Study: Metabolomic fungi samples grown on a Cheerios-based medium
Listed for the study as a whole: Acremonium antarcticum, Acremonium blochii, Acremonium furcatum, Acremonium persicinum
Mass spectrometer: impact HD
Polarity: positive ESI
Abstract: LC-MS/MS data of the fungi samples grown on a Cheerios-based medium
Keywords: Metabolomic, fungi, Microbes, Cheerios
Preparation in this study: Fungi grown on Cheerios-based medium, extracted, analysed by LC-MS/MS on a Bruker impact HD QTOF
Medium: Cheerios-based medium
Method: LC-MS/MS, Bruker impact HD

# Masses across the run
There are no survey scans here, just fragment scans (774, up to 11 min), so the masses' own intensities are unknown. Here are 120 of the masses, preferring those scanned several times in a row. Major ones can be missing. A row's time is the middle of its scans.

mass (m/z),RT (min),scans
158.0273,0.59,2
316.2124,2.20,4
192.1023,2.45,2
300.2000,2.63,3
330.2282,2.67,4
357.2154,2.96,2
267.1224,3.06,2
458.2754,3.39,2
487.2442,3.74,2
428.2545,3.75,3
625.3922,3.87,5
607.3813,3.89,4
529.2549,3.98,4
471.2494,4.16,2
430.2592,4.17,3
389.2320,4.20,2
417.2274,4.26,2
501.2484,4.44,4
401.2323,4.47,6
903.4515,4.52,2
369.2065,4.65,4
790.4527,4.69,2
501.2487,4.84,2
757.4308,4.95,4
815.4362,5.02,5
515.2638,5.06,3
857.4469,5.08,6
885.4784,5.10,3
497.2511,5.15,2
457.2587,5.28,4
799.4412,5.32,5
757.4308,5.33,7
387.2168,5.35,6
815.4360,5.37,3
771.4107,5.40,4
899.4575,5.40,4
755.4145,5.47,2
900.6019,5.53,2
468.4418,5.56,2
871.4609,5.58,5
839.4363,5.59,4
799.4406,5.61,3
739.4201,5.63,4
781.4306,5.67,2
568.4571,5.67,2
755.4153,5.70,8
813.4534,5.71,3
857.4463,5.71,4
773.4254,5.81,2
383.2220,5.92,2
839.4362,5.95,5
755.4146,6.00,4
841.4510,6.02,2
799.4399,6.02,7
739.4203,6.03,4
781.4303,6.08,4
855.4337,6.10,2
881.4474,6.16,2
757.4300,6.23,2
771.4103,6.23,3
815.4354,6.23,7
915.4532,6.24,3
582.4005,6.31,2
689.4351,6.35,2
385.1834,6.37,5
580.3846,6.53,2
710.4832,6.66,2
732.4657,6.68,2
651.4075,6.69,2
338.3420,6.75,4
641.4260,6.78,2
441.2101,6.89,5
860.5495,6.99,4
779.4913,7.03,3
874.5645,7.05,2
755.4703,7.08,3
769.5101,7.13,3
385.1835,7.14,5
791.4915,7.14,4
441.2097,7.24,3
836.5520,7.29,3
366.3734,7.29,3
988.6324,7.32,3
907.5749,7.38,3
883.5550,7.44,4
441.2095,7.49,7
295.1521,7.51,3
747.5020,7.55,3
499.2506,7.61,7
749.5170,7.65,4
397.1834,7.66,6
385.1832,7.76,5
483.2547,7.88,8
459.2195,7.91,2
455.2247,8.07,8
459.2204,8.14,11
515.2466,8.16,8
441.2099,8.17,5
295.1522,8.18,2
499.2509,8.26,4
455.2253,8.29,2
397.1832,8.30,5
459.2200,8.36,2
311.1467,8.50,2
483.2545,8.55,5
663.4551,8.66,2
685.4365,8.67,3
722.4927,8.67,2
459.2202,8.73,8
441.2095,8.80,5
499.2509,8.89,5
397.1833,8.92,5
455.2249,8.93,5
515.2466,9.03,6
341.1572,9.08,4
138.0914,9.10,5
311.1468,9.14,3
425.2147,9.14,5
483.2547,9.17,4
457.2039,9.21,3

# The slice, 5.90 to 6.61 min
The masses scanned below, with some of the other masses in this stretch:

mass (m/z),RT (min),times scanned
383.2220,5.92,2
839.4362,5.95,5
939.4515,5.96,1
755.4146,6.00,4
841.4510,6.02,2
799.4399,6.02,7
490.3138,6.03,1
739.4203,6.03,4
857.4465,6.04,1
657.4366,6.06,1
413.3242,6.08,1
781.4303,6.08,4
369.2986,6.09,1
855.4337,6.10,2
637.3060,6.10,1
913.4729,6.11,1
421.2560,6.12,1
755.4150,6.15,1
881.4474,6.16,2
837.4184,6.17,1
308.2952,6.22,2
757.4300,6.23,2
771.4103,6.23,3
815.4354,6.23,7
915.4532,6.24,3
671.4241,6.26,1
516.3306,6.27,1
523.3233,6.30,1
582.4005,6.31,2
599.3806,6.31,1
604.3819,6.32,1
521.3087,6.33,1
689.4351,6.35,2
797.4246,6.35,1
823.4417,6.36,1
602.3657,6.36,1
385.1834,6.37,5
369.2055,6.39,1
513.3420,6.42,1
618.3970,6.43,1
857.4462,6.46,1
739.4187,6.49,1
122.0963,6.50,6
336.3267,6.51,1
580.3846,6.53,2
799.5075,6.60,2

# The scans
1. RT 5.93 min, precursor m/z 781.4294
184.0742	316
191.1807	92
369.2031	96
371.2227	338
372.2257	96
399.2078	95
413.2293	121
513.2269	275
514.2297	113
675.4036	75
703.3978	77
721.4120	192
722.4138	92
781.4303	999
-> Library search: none. Formula: undetermined.

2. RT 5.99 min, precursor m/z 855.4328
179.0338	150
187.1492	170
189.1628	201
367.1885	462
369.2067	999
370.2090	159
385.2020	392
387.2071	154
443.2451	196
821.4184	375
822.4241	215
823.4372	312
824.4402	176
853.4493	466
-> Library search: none. Formula: undetermined.

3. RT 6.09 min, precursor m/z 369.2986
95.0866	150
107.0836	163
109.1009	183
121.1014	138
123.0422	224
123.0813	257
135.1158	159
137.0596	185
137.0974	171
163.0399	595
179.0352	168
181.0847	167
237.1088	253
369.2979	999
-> Tentative composition C22H41O4+. A better scan would help confirm this.

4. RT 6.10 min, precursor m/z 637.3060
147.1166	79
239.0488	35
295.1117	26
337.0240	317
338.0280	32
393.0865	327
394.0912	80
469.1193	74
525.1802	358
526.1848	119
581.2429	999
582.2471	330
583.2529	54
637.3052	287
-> Tentative composition C33H51O8P2+. Estimated probability 0.58.
Annotated peaks:
  637.3052: C33H51O8P2+ (precursor)
  581.2429: C29H43O8P2+ loss of C4H8
  525.1802: C25H35O8P2+
  469.1193: C21H27O8P2+
  393.0865: C15H23O8P2+
  147.1166: C11H15+
Possible structures for C33H50O8P2 [M+H]+ (probability):
  CC(C)(C)c1ccc(OP2(=O)OCC3(CO2)COP(=O)(Oc2ccc(C(C)(C)C)cc2C(C)(C)C)OC3)c(C(C)(C)C)c1 0.47
  none of these 0.53

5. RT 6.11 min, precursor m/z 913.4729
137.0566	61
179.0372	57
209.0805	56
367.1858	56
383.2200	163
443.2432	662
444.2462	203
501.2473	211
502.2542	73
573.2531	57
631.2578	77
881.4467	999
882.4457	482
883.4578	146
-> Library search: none. Formula: undetermined. Losses from the precursor: CH2O to 883.4578, CH4O to 881.4467.

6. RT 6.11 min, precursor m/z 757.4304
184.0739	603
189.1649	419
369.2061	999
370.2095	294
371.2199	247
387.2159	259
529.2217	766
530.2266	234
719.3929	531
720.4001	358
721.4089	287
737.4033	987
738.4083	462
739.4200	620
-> C45H56F3N4O3+ fits the precursor's mass; [M+H]+ of C45H55F3N4O3. Structure not assigned.
Annotated peaks:
  739.4200: C45H54F3N4O2+ loss of H2O
  721.4089: C45H52F3N4O+ loss of 2 H2O
  529.2217: C31H28F3N4O+

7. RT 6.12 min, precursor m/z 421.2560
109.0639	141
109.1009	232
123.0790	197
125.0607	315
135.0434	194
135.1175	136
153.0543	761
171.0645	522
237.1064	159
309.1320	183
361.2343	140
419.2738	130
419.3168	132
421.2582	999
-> Ion C22H38NaO6+, likely [M+Na]+ of C22H38O6; structure open. A better scan would help confirm this. Estimated probability 0.72.
Annotated peaks:
  421.2582: C22H38NaO6+ (precursor)
  361.2343: C20H34NaO4+ loss of C2H4O2
  309.1320: C14H22NaO6+
  171.0645: C8H11O4+
  153.0543: C8H9O3+
  135.1175: C10H15+
  135.0434: C8H7O2+
  125.0607: C7H9O2+
  109.1009: C8H13+
  109.0639: C7H9O+

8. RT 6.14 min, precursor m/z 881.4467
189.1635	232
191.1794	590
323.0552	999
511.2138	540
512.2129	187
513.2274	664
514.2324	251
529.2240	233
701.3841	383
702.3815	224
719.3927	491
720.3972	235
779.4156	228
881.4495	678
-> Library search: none. Formula: undetermined. Losses from the precursor: C6H10O5 to 719.3927, C6H12O6 to 701.3841.

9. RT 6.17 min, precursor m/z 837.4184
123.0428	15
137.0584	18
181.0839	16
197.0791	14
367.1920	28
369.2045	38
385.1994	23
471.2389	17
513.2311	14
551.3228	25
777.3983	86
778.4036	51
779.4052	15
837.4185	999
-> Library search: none. Formula: undetermined. Losses from the precursor: C2H4O2 to 777.3983.

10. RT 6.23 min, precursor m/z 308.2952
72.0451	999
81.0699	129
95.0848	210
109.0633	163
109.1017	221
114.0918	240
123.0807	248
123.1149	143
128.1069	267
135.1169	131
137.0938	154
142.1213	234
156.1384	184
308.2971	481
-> A weak lead: FA 18:2 amide of dimethylamine, C20H37NO, [M+H]+. Estimated probability 0.52.
Annotated peaks:
  308.2971: C20H38NO+ (precursor)
  156.1384: C9H18NO+
  142.1213: C8H16NO+
  135.1169: C10H15+
  128.1069: C7H14NO+
  123.0807: C8H11O+
  114.0918: C6H12NO+
  109.1017: C8H13+
  109.0633: C7H9O+
  95.0848: C7H11+
  81.0699: C6H9+
  72.0451: C3H6NO+

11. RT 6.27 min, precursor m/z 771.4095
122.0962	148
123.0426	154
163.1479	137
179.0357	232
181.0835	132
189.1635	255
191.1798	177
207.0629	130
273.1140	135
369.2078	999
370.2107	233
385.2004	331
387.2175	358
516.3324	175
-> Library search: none. Formula: undetermined. Small ions: 163.1479 C12H19+, 122.0962 C8H12N+.

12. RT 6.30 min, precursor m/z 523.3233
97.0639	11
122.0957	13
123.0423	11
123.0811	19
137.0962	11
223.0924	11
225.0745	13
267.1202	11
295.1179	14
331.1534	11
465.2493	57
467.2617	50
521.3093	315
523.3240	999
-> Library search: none. Formula: undetermined. Losses from the precursor: C4H8 to 467.2617. Small ions: 123.0811 C8H11O+.

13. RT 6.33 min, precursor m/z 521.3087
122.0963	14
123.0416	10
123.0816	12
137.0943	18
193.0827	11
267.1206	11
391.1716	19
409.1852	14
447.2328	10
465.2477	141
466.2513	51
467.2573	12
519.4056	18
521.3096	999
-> Ion C27H46NaO8+, likely [M+Na]+ of C27H46O8; structure open. Estimated probability 0.81.
Annotated peaks:
  521.3096: C27H46NaO8+ (precursor)
  465.2477: C23H38NaO8+ loss of C4H8
  447.2328: C23H36NaO7+ loss of C4H10O
  409.1852: C19H30NaO8+
  391.1716: C19H28NaO7+
  193.0827: C9H14NaO3+
  137.0943: C7H14NaO+

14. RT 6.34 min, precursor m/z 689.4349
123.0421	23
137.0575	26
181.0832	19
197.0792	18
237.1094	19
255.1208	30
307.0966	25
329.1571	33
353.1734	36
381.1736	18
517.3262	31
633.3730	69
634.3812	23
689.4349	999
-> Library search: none. Formula: undetermined. Losses from the precursor: C4H8 to 633.3730.

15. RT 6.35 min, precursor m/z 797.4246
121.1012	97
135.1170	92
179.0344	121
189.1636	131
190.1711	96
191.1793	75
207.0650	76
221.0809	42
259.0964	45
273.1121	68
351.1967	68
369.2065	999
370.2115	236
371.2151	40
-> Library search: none. Formula: undetermined. Small ions: 135.1170 C10H15+, 121.1012 C9H13+.

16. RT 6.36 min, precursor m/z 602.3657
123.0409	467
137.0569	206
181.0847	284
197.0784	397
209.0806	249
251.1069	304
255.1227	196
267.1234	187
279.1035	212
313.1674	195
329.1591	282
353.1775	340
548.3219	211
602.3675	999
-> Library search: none. Ranked ion formulas (unconfirmed): C32H53NNaO8+ 0.15.

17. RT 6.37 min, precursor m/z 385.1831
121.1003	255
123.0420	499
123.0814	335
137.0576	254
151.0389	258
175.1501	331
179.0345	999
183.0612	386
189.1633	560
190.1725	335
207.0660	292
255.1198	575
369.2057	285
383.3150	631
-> Ion C19H29O8+, likely [M+H]+ of C19H28O8; structure open. A better scan would help confirm this. Estimated probability 0.71.
Annotated peaks:
  207.0660: C11H11O4+
  189.1633: C14H21+
  179.0345: C9H7O4+
  151.0389: C8H7O3+
  123.0814: C8H11O+
  121.1003: C9H13+

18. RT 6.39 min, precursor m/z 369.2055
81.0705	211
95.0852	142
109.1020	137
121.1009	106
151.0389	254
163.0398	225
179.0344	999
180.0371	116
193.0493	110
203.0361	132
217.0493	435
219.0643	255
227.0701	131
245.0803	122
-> Composition C23H29O4+; not identified further. Estimated probability 0.98.
Annotated peaks:
  245.0803: C14H13O4+
  227.0701: C14H11O3+
  219.0643: C12H11O4+
  217.0493: C12H9O4+
  193.0493: C10H9O4+
  179.0344: C9H7O4+
  163.0398: C9H7O3+
  151.0389: C8H7O3+
  121.1009: C9H13+
  109.1020: C8H13+
  95.0852: C7H11+
  81.0705: C6H9+
Possible structures (probability):
  CC(C)=CCCC(C)=CCCC1(C)Oc2cc3c(c(O)c2CC1O)COC3=O as [M+H-H2O]+ 0.19
  CC(C)=CCCC(C)=CCCC1(C)C=Cc2c(cc3c(c2O)C(=O)OC3)O1 as [M+H]+ 0.10
  CC(C)=CCCC(C)=CCCC1(C)Oc2c(C=O)c(C=O)cc(O)c2CC1O as [M+H-H2O]+ 0.06
  none of these 0.65

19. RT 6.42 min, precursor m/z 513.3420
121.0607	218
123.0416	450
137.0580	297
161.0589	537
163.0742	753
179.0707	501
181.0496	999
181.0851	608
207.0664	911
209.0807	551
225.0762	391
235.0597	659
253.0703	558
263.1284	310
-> Tentative composition C28H49O8+. Estimated probability 0.50.
Annotated peaks:
  263.1284: C15H19O4+
  253.0703: C12H13O6+
  235.0597: C12H11O5+
  225.0762: C11H13O5+
  209.0807: C11H13O4+
  207.0664: C11H11O4+
  181.0851: C10H13O3+
  181.0496: C9H9O4+
  179.0707: C10H11O3+
  163.0742: C10H11O2+
  161.0589: C10H9O2+

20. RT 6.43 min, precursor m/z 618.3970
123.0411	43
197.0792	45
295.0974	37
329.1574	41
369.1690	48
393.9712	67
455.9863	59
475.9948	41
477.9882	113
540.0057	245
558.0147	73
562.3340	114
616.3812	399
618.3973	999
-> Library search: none. Formula: undetermined. Losses from the precursor: C4H8 to 562.3340.

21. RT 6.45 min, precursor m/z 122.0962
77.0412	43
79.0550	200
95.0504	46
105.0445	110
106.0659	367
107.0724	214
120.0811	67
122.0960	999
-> Ion C8H12N+, likely [M+H]+ of C8H11N; structure open. Estimated probability 0.89.
Annotated peaks:
  122.0960: C8H12N+ (precursor)
  106.0659: C7H8N+ loss of CH4
  79.0550: C6H7+ loss of C2H5N
Possible structures for C8H11N [M+H]+ (probability):
  2,4,6-Trimethylpyridine, Cc1cc(C)nc(C)c1 0.21
  3,5-Xylidine, Cc1cc(C)cc(N)c1 0.04
  2,3-Xylidine, Cc1cccc(N)c1C 0.03
  2,4-Dimethylaniline, Cc1ccc(N)c(C)c1 0.03
  none of these 0.69

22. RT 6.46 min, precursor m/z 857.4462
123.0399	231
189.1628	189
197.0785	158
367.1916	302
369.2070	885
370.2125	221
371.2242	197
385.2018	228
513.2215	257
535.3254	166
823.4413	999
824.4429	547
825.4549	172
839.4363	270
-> Tentative composition C50H65O12+. A better scan would help confirm this.

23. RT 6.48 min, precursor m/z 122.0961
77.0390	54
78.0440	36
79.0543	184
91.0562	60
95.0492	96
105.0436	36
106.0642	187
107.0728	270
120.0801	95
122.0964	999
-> Ion C8H12N+, likely [M+H]+ of C8H11N; structure open. Estimated probability 0.88.
Annotated peaks:
  122.0964: C8H12N+ (precursor)
  106.0642: C7H8N+ loss of CH4
  79.0543: C6H7+ loss of C2H5N
  77.0390: C6H5+ loss of C2H7N
Possible structures for C8H11N [M+H]+ (probability):
  2,4,6-Trimethylpyridine, Cc1cc(C)nc(C)c1 0.21
  3,5-Xylidine, Cc1cc(C)cc(N)c1 0.04
  2,3-Xylidine, Cc1cccc(N)c1C 0.03
  2,4-Dimethylaniline, Cc1ccc(N)c(C)c1 0.03
  none of these 0.69

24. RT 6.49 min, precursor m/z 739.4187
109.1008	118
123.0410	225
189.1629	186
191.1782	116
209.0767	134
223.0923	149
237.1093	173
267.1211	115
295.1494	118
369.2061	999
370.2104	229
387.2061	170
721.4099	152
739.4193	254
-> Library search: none. Formula: undetermined. Losses from the precursor: H2O to 721.4099. Small ions: 109.1008 C8H13+.

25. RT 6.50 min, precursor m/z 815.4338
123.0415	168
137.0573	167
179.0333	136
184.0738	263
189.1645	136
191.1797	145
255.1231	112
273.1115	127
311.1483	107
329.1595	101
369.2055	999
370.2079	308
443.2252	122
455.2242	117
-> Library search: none. Formula: undetermined.

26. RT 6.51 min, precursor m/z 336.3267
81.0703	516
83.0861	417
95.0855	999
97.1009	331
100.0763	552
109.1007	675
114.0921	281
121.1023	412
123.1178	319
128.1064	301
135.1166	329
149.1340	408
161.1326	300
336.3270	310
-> A weak lead: FA 22:2 amide, C22H41NO, [M+H]+. Estimated probability 0.72.
Annotated peaks:
  336.3270: C22H42NO+ (precursor)
  161.1326: C12H17+
  135.1166: C10H15+
  128.1064: C7H14NO+
  123.1178: C9H15+
  114.0921: C6H12NO+
  109.1007: C8H13+
  100.0763: C5H10NO+
  97.1009: C7H13+
  95.0855: C7H11+
  83.0861: C6H11+
  81.0703: C6H9+

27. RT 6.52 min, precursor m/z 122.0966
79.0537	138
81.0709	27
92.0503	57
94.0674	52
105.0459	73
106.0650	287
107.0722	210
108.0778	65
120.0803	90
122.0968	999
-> Ion C8H12N+, likely [M+H]+ of C8H11N; structure open. Estimated probability 0.99. Likely class: Pyridines and derivatives.
Annotated peaks:
  122.0968: C8H12N+ (precursor)
  106.0650: C7H8N+ loss of CH4
  92.0503: C6H6N+ loss of C2H6
  81.0709: C6H9+ loss of C2H3N
  79.0537: C6H7+ loss of C2H5N
Possible structures for C8H11N [M+H]+ (probability):
  2,4,6-Trimethylpyridine, Cc1cc(C)nc(C)c1 0.38
  2,3,6-trimethylpyridine, Cc1ccc(C)c(C)n1 0.04
  none of these 0.58

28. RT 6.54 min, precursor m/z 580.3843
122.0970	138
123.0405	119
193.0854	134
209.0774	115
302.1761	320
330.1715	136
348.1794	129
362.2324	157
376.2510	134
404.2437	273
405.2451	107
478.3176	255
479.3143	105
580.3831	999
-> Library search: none. Formula: undetermined. Small ions: 122.0970 C8H12N+.

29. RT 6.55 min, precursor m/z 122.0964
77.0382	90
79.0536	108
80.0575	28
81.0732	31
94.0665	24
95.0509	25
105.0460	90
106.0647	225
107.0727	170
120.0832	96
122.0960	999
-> Ion C8H12N+, likely [M+H]+ of C8H11N; structure open. Estimated probability 0.89.
Annotated peaks:
  122.0960: C8H12N+ (precursor)
  106.0647: C7H8N+ loss of CH4
  79.0536: C6H7+ loss of C2H5N
  77.0382: C6H5+ loss of C2H7N
Possible structures for C8H11N [M+H]+ (probability):
  2,4,6-Trimethylpyridine, Cc1cc(C)nc(C)c1 0.21
  3,5-Xylidine, Cc1cc(C)cc(N)c1 0.04
  2,3-Xylidine, Cc1cccc(N)c1C 0.03
  2,4-Dimethylaniline, Cc1ccc(N)c(C)c1 0.03
  none of these 0.69

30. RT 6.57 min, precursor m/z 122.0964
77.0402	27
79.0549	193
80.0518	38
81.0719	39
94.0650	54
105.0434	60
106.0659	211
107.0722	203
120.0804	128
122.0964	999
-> Composition C8H12N+; not identified further. Estimated probability 0.92.
Annotated peaks:
  122.0964: C8H12N+ (precursor)
  106.0659: C7H8N+ loss of CH4
  94.0650: C6H8N+ loss of C2H4
  79.0549: C6H7+ loss of C2H5N

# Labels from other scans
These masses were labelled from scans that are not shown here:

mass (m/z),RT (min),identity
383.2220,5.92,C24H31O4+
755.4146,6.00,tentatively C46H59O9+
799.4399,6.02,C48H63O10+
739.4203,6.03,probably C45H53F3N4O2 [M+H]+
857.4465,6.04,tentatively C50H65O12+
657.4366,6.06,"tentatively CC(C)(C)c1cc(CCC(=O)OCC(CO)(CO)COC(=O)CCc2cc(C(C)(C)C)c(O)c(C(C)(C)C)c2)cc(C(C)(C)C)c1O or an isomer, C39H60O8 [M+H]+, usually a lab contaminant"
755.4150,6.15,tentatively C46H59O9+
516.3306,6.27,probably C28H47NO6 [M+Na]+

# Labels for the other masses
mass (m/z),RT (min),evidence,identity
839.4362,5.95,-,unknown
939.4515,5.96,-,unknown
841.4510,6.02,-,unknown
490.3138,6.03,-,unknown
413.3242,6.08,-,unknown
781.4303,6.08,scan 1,unknown
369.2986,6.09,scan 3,tentatively C22H41O4+
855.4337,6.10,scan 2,unknown
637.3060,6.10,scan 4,tentatively C33H51O8P2+
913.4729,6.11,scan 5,unknown
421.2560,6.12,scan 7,probably C22H38O6 [M+Na]+
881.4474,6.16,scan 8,unknown
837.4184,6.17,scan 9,unknown
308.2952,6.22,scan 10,"tentatively FA 18:2 amide of dimethylamine, C20H37NO [M+H]+"
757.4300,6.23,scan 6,probably C45H55F3N4O3 [M+H]+
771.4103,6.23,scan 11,unknown
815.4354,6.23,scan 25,unknown
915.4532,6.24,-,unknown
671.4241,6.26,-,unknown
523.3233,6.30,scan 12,unknown
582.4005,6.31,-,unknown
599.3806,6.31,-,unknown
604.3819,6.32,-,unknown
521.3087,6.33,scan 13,probably C27H46O8 [M+Na]+
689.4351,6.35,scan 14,unknown
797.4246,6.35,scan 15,unknown
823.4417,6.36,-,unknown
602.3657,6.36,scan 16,unknown
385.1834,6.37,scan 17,probably C19H28O8 [M+H]+
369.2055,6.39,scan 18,C23H29O4+
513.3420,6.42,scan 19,tentatively C28H49O8+
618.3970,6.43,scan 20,unknown
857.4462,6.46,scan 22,tentatively C50H65O12+
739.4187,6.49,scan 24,unknown
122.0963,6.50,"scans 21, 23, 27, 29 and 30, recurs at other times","probably C8H11N [M+H]+ (perhaps background, or a peak's tail)"
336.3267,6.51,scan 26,"tentatively FA 22:2 amide, C22H41NO [M+H]+, usually a lab contaminant"
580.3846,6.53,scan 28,unknown
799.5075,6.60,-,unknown